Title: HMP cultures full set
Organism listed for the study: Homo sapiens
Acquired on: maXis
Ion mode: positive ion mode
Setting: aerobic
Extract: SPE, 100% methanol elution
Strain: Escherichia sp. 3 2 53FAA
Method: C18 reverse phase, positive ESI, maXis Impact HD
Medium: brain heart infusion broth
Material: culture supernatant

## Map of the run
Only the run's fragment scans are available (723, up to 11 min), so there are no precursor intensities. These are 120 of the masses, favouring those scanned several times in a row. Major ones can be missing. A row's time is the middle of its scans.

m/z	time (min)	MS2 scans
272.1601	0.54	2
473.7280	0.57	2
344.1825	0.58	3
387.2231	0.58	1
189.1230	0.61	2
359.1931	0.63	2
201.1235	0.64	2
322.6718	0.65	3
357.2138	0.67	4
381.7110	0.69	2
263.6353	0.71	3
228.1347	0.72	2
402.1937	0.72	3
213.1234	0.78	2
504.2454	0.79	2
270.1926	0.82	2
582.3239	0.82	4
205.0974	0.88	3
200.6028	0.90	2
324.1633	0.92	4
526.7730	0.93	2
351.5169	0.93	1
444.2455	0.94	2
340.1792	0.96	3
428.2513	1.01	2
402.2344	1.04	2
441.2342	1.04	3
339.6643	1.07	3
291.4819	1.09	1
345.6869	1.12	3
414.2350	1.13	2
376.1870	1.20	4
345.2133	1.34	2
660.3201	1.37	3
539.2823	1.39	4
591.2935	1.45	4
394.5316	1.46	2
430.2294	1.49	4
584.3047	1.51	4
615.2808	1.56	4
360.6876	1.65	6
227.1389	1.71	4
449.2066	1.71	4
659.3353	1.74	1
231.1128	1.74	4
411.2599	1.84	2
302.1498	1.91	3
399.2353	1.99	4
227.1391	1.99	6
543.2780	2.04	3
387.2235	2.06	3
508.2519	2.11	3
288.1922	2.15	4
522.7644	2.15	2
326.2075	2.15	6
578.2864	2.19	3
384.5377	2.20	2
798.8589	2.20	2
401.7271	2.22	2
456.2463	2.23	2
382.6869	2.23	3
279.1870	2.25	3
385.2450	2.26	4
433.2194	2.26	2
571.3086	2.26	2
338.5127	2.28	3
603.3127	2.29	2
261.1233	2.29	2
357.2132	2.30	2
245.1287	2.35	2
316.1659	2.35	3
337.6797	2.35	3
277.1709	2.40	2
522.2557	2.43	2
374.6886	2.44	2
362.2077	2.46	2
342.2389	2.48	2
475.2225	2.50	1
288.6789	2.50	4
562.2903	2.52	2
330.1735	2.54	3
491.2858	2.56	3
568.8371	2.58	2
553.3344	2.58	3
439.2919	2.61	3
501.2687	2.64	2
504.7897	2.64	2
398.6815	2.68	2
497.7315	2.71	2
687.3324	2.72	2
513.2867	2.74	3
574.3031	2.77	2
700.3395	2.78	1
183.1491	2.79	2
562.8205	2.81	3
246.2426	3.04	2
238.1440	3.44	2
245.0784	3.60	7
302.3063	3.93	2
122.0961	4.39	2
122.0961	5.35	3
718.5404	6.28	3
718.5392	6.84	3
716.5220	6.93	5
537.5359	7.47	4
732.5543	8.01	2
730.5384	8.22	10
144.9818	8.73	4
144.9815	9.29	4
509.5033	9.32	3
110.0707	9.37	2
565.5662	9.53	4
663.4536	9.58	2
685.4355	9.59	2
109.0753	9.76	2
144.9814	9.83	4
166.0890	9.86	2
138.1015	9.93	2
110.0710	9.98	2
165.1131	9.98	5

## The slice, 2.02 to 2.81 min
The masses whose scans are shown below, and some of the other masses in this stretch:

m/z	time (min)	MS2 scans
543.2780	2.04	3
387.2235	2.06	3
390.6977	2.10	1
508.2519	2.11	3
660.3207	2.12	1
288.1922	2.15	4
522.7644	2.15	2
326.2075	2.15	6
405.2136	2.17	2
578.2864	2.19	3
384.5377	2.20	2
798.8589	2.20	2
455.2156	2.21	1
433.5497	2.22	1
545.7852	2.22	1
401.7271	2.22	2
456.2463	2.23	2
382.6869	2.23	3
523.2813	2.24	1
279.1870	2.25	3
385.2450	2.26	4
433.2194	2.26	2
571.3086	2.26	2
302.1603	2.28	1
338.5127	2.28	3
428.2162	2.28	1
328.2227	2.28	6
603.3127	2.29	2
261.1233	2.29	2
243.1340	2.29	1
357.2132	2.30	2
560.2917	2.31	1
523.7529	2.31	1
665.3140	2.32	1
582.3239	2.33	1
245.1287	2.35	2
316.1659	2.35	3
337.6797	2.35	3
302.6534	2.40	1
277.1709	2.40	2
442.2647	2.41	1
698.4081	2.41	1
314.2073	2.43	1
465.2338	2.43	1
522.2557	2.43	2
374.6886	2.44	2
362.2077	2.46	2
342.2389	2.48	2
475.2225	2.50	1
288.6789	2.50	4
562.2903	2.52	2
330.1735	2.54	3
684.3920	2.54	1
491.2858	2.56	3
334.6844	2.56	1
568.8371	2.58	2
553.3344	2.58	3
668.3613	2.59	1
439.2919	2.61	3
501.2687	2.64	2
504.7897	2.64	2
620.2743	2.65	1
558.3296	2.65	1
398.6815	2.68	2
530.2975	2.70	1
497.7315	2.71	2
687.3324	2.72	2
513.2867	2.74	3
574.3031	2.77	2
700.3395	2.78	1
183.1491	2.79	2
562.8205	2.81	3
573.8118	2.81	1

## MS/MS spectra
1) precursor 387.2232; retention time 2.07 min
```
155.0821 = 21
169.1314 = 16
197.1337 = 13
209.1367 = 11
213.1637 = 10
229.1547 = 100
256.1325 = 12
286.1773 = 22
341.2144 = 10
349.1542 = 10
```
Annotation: Assigned ions: 256.1325 C16H18NO2+, 229.1547 C11H21N2O3+, 155.0821 C7H11N2O2+. Tentative composition C17H31N4O6+. (p = 0.79)

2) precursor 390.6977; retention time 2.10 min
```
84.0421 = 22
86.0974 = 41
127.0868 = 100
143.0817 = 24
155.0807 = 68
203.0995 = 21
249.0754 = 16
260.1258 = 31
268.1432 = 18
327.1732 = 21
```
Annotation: Small ions: 127.0868 C6H11N2O+, 86.0974 C5H12N+.

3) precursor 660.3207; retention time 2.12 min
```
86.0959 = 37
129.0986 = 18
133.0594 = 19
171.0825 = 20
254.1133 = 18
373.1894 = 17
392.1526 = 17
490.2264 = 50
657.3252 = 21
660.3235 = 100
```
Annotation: Ion C27H46N7O12+, likely [M+H]+ of C27H45N7O12; structure open. A better scan would help confirm this. (p = 0.88)

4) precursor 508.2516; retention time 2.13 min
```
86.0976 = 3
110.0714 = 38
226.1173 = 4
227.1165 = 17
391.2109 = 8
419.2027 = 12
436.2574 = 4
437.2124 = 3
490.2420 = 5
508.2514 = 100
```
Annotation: Losses from the precursor: H2O to 490.2420. Ion C22H34N7O7+, likely [M+H]+ of C22H33N7O7; structure open. (p = 0.90). Likely class: Polypeptides. A better scan would help confirm this.
Candidates for C22H33N7O7 [M+H]+, with the chance of each: CCC(C)C(NC(=O)CNC(=O)C1CCC(=O)N1)C(=O)NC(Cc1cnc[nH]1)C(=O)NC(C)C(=O)O (in silico), p=17% | not listed, p=83%

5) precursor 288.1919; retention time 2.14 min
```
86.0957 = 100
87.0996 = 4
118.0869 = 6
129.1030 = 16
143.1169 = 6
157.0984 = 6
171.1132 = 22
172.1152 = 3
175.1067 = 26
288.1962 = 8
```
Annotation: Tentatively Ile-Gly-Val, CCC(C)C(N)C(=O)NCC(=O)NC(C(=O)O)C(C)C or a related isomer (C13H25N3O4, [M+H]+). (p = 0.56) Likely class: Polypeptides.

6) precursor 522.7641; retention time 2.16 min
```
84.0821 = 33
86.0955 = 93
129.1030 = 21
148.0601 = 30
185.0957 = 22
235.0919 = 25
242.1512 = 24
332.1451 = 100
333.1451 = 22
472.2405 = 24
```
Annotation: Small ions: 129.1030 C6H13N2O+, 86.0955 C5H12N+.

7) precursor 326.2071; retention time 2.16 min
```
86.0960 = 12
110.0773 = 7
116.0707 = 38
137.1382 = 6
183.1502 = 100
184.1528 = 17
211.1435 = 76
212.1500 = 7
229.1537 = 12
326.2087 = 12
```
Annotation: Ion C16H28N3O4+, likely [M+H]+ of C16H27N3O4; structure open. A better scan would help confirm this. (p = 0.74).
Candidates for C16H27N3O4 [M+H]+, with the chance of each: Pro-Leu-Pro, CC(C)CC(NC(=O)C1CCCN1)C(=O)N1CCCC1C(=O)O, p=21% | Pro-Ile-Pro, CCC(C)C(NC(=O)C1CCCN1)C(=O)N1CCCC1C(=O)O, p=19% | not listed, p=60%

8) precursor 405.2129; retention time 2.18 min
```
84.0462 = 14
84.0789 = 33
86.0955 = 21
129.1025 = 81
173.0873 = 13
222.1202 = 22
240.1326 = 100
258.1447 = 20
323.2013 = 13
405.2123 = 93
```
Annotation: Tentative composition C20H29N4O5+. A better scan would help confirm this. (p = 0.80)

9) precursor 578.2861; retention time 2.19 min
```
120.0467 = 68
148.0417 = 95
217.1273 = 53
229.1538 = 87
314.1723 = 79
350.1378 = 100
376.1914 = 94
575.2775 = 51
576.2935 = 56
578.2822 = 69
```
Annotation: Ion C24H44N5O9S+, likely [M+H]+ of C24H43N5O9S; structure open. (p = 0.81).
Candidates for C24H43N5O9S [M+H]+, with the chance of each: CC(C)CC(NC(=O)C1CCCN1C(=O)C(CCS(C)=O)NC(=O)C(NC(=O)C(N)C(C)O)C(C)O)C(=O)O (in silico), p=7% | CCC(C)C(NC(=O)C1CCCN1C(=O)C(CCS(C)=O)NC(=O)C(NC(=O)C(N)C(C)O)C(C)O)C(=O)O (in silico), p=3% | not listed, p=90%

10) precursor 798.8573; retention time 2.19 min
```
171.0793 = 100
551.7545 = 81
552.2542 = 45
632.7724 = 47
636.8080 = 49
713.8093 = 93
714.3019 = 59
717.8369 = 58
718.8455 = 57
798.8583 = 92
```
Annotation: No annotation.

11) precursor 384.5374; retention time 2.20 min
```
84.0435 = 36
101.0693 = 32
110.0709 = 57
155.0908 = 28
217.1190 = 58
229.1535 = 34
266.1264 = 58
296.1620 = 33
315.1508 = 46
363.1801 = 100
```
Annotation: No confident match or formula.

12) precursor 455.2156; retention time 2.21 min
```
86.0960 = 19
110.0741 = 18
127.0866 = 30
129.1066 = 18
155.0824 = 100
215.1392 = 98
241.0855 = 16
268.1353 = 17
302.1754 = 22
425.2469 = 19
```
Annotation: Tentative composition C20H31N4O8+. A better scan would help confirm this. (p = 0.77)

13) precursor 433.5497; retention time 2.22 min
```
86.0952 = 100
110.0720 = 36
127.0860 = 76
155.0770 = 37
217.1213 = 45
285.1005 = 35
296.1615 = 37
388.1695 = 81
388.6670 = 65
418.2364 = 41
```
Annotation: Small ions: 86.0952 C5H12N+.

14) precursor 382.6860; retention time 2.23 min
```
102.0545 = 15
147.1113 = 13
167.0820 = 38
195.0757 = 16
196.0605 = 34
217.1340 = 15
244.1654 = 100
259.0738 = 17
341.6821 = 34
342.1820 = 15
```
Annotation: Small ions: 147.1113 C6H15N2O2+, 102.0545 C4H8NO2+.

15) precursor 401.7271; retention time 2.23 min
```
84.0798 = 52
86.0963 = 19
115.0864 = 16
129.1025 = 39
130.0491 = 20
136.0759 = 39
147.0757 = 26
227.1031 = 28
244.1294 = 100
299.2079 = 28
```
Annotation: Small ions: 136.0759 C8H10NO+, 130.0491 C5H8NO3+, 129.1025 C6H13N2O+, 86.0963 C5H12N+, 84.0798 C5H10N+.

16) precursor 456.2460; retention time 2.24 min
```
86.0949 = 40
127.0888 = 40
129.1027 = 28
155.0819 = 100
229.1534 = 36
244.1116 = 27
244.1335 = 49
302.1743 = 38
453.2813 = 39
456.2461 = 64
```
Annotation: Ion C20H34N5O7+, likely [M+H]+ of C20H33N5O7; structure open. (p = 0.87) Likely class: Polypeptides. A better scan would help confirm this.

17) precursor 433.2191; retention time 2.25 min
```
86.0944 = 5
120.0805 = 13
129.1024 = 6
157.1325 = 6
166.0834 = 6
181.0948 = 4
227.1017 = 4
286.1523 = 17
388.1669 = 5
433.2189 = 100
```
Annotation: Tentative composition C20H29N6O5+. (p = 0.58)

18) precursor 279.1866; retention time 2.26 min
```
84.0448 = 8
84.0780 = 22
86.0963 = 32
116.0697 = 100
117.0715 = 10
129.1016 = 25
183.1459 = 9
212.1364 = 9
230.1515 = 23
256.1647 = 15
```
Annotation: Tentative composition C19H23N2+. A better scan would help confirm this. Some main peaks are unassigned, so the spectrum may be mixed.

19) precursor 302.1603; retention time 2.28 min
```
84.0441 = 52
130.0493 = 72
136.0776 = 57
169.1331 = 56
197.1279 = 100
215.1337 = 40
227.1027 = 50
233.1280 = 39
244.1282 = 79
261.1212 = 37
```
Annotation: Small ions: 130.0493 C5H8NO3+, 84.0441 C4H6NO+.

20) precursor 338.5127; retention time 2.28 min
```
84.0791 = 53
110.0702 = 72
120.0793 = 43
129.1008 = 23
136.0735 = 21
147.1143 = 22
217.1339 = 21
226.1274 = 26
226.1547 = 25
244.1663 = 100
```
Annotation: Unknown.

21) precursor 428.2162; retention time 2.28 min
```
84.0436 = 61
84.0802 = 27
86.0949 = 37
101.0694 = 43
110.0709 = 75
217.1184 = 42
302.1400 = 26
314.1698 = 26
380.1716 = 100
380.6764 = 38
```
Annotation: Small ions: 101.0694 C4H9N2O+, 86.0949 C5H12N+, 84.0802 C5H10N+.

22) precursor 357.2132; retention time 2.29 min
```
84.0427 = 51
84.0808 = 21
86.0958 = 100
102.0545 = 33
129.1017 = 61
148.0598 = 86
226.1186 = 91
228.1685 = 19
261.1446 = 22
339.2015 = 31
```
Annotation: Losses from the precursor: H2O to 339.2015, C5H7NO3 to 228.1685. Ion C16H29N4O5+, likely [M+H]+ of C16H28N4O5; structure open. (p = 0.86)

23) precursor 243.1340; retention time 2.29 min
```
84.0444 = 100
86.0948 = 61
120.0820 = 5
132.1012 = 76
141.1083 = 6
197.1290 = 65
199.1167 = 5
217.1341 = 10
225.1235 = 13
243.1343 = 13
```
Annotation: Losses from the precursor: H2O to 225.1235, CH2O2 to 197.1290. Ion C11H19N2O4+, likely [M+H]+ of C11H18N2O4; structure open. (p = 0.80). Likely class: Carboxylic acids and derivatives.
Candidates for C11H18N2O4 [M+H]+, with the chance of each: 3-(5-butan-2-yl-3,6-dioxopiperazin-2-yl)propanoic acid, CCC(C)C1NC(=O)C(CCC(=O)O)NC1=O, p=7% | PyroglutamylIsoleucine, CCC(C)C(NC(=O)C1CCC(=O)N1)C(=O)O, p=6% | Pyroglutamylleucine, CC(C)CC(NC(=O)C1CCC(=O)N1)C(=O)O, p=5% | not listed, p=82%

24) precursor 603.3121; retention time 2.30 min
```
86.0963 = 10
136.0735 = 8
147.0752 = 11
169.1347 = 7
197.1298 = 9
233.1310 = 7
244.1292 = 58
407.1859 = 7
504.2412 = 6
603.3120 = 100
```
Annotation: Tentative composition C29H43N6O8+. A better scan would help confirm this. (p = 0.81).
Candidates for C29H42N6O8 [M+H]+, with the chance of each: CC(C)C(N)C(=O)N1CCCC1C(=O)NC(Cc1ccc(O)cc1)C(=O)N1CCCC1C(=O)NC(CCC(N)=O)C(=O)O, p=25% | CC(C)C(NC(=O)C1CCCN1)C(=O)NC(Cc1ccc(O)cc1)C(=O)NC(CCC(N)=O)C(=O)N1CCCC1C(=O)O (in silico), p=7% | not listed, p=68%

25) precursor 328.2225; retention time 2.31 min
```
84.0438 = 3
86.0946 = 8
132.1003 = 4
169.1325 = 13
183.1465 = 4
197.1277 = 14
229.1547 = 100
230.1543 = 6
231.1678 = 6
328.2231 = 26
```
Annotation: Ion C16H30N3O4+, likely [M+H]+ of C16H29N3O4; structure open. (p = 0.95) Likely class: Carboxylic acids and derivatives.

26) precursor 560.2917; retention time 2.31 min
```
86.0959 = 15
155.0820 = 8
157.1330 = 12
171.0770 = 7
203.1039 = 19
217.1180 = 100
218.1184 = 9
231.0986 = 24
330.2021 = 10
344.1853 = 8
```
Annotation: Ion C24H42N5O10+, likely [M+H]+ of C24H41N5O10; structure open. (p = 0.91). Likely class: Polypeptides. A better scan would help confirm this.
Candidates for C24H41N5O10 [M+H]+, with the chance of each: CCC(C)C(NC(=O)C(CCC(=O)O)NC(=O)C(N)C(C)O)C(=O)N1CCCC1C(=O)NC(C(=O)O)C(C)O (in silico), p=11% | CC(C)CC(NC(=O)C(CCC(=O)O)NC(=O)C(N)C(C)O)C(=O)N1CCCC1C(=O)NC(C(=O)O)C(C)O (in silico), p=7% | not listed, p=82%

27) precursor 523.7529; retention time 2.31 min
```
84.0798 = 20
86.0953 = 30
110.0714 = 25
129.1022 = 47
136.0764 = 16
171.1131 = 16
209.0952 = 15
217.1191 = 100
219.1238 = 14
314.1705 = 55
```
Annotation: Small ions: 136.0764 C8H10NO+, 86.0953 C5H12N+, 84.0798 C5H10N+.

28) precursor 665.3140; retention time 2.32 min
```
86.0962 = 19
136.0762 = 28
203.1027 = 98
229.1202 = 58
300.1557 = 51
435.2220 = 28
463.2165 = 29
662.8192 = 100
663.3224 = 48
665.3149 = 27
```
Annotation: Fragments: 300.1557 C13H22N3O5+, 136.0762 C8H10NO+, 86.0962 C5H12N+. Ion C30H45N6O11+, likely [M+H]+ of C30H44N6O11; structure open. (p = 0.91) Likely class: Polypeptides.

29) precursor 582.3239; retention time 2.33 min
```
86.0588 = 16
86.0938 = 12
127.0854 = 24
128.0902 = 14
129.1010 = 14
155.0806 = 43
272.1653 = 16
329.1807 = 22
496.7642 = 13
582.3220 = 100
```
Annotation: Small ions: 86.0588 C4H8NO+.

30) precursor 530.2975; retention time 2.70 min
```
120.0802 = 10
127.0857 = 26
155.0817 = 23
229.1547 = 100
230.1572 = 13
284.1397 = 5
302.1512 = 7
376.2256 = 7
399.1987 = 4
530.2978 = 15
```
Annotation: Peaks explained: 229.1547 C11H21N2O3+, 155.0817 C7H11N2O2+, 127.0857 C6H11N2O+, 120.0802 C8H10N+. Ion C27H40N5O6+, likely [M+H]+ of C27H39N5O6; structure open. (p = 0.98). Likely class: Polypeptides.
Candidates for C27H39N5O6 [M+H]+, with the chance of each: CCC(C)C(NC(=O)C1CCCN1C(=O)C(Cc1ccccc1)NC(=O)C1CCCN1C(=O)CN)C(=O)O, p=49% | CC(C)CC(NC(=O)C1CCCN1C(=O)C(Cc1ccccc1)NC(=O)C1CCCN1C(=O)CN)C(=O)O, p=21% | not listed, p=30%

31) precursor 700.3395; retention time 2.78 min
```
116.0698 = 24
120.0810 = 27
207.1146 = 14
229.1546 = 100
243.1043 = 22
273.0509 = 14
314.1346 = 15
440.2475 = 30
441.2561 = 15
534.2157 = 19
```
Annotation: Level 4: C38H43F2N7O4 | [M+H]+.

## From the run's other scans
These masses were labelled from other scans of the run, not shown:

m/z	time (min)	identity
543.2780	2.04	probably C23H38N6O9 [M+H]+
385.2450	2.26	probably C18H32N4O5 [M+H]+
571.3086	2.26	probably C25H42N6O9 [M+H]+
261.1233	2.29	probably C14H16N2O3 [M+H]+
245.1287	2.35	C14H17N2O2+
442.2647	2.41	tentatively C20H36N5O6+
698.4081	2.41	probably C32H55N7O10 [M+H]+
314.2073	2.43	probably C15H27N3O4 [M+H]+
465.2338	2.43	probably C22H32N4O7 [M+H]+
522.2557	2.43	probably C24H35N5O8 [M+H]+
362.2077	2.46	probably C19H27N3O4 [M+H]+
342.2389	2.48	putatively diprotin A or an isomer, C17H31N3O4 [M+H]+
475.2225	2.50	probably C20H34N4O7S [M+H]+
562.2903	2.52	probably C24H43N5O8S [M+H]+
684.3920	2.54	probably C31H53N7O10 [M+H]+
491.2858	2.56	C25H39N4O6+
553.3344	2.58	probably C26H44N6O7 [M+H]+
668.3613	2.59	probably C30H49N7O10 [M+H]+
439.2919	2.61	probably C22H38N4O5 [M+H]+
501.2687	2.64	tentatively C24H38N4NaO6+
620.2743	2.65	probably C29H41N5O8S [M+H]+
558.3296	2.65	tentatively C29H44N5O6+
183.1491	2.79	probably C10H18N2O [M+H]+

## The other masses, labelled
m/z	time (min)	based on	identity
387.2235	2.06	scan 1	tentatively C17H31N4O6+
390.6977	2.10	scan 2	not assigned
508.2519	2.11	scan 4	probably C22H33N7O7 [M+H]+
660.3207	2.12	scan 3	probably C27H45N7O12 [M+H]+
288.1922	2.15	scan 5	tentatively Ile-Gly-Val or an isomer, C13H25N3O4 [M+H]+
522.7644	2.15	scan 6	not assigned
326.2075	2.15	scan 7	probably C16H27N3O4 [M+H]+
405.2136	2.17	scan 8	tentatively C20H29N4O5+
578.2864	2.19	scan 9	probably C24H43N5O9S [M+H]+
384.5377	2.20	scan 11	not assigned
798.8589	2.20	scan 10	not assigned
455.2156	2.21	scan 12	tentatively C20H31N4O8+
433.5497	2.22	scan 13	not assigned
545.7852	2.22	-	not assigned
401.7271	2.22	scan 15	not assigned
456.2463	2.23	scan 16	probably C20H33N5O7 [M+H]+
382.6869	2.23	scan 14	not assigned
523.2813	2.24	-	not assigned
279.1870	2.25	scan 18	tentatively C19H23N2+ (the spectrum may be mixed)
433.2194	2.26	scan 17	tentatively C20H29N6O5+
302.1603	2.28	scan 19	not assigned
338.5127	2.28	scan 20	not assigned
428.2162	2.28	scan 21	not assigned
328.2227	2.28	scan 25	probably C16H29N3O4 [M+H]+
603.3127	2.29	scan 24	tentatively C29H43N6O8+
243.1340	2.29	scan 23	probably C11H18N2O4 [M+H]+
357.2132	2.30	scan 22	probably C16H28N4O5 [M+H]+
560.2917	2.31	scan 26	probably C24H41N5O10 [M+H]+
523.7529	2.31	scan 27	not assigned
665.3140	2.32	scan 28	probably C30H44N6O11 [M+H]+
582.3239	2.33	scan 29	not assigned
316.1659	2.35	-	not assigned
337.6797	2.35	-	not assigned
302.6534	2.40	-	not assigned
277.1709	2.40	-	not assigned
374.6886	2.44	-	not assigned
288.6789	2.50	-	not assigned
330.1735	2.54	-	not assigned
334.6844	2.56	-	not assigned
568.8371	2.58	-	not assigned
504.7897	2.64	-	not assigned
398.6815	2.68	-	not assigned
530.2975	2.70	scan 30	probably C27H39N5O6 [M+H]+
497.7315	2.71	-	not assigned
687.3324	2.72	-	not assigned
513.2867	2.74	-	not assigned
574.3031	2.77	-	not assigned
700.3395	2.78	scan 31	probably C38H43F2N7O4 [M+H]+
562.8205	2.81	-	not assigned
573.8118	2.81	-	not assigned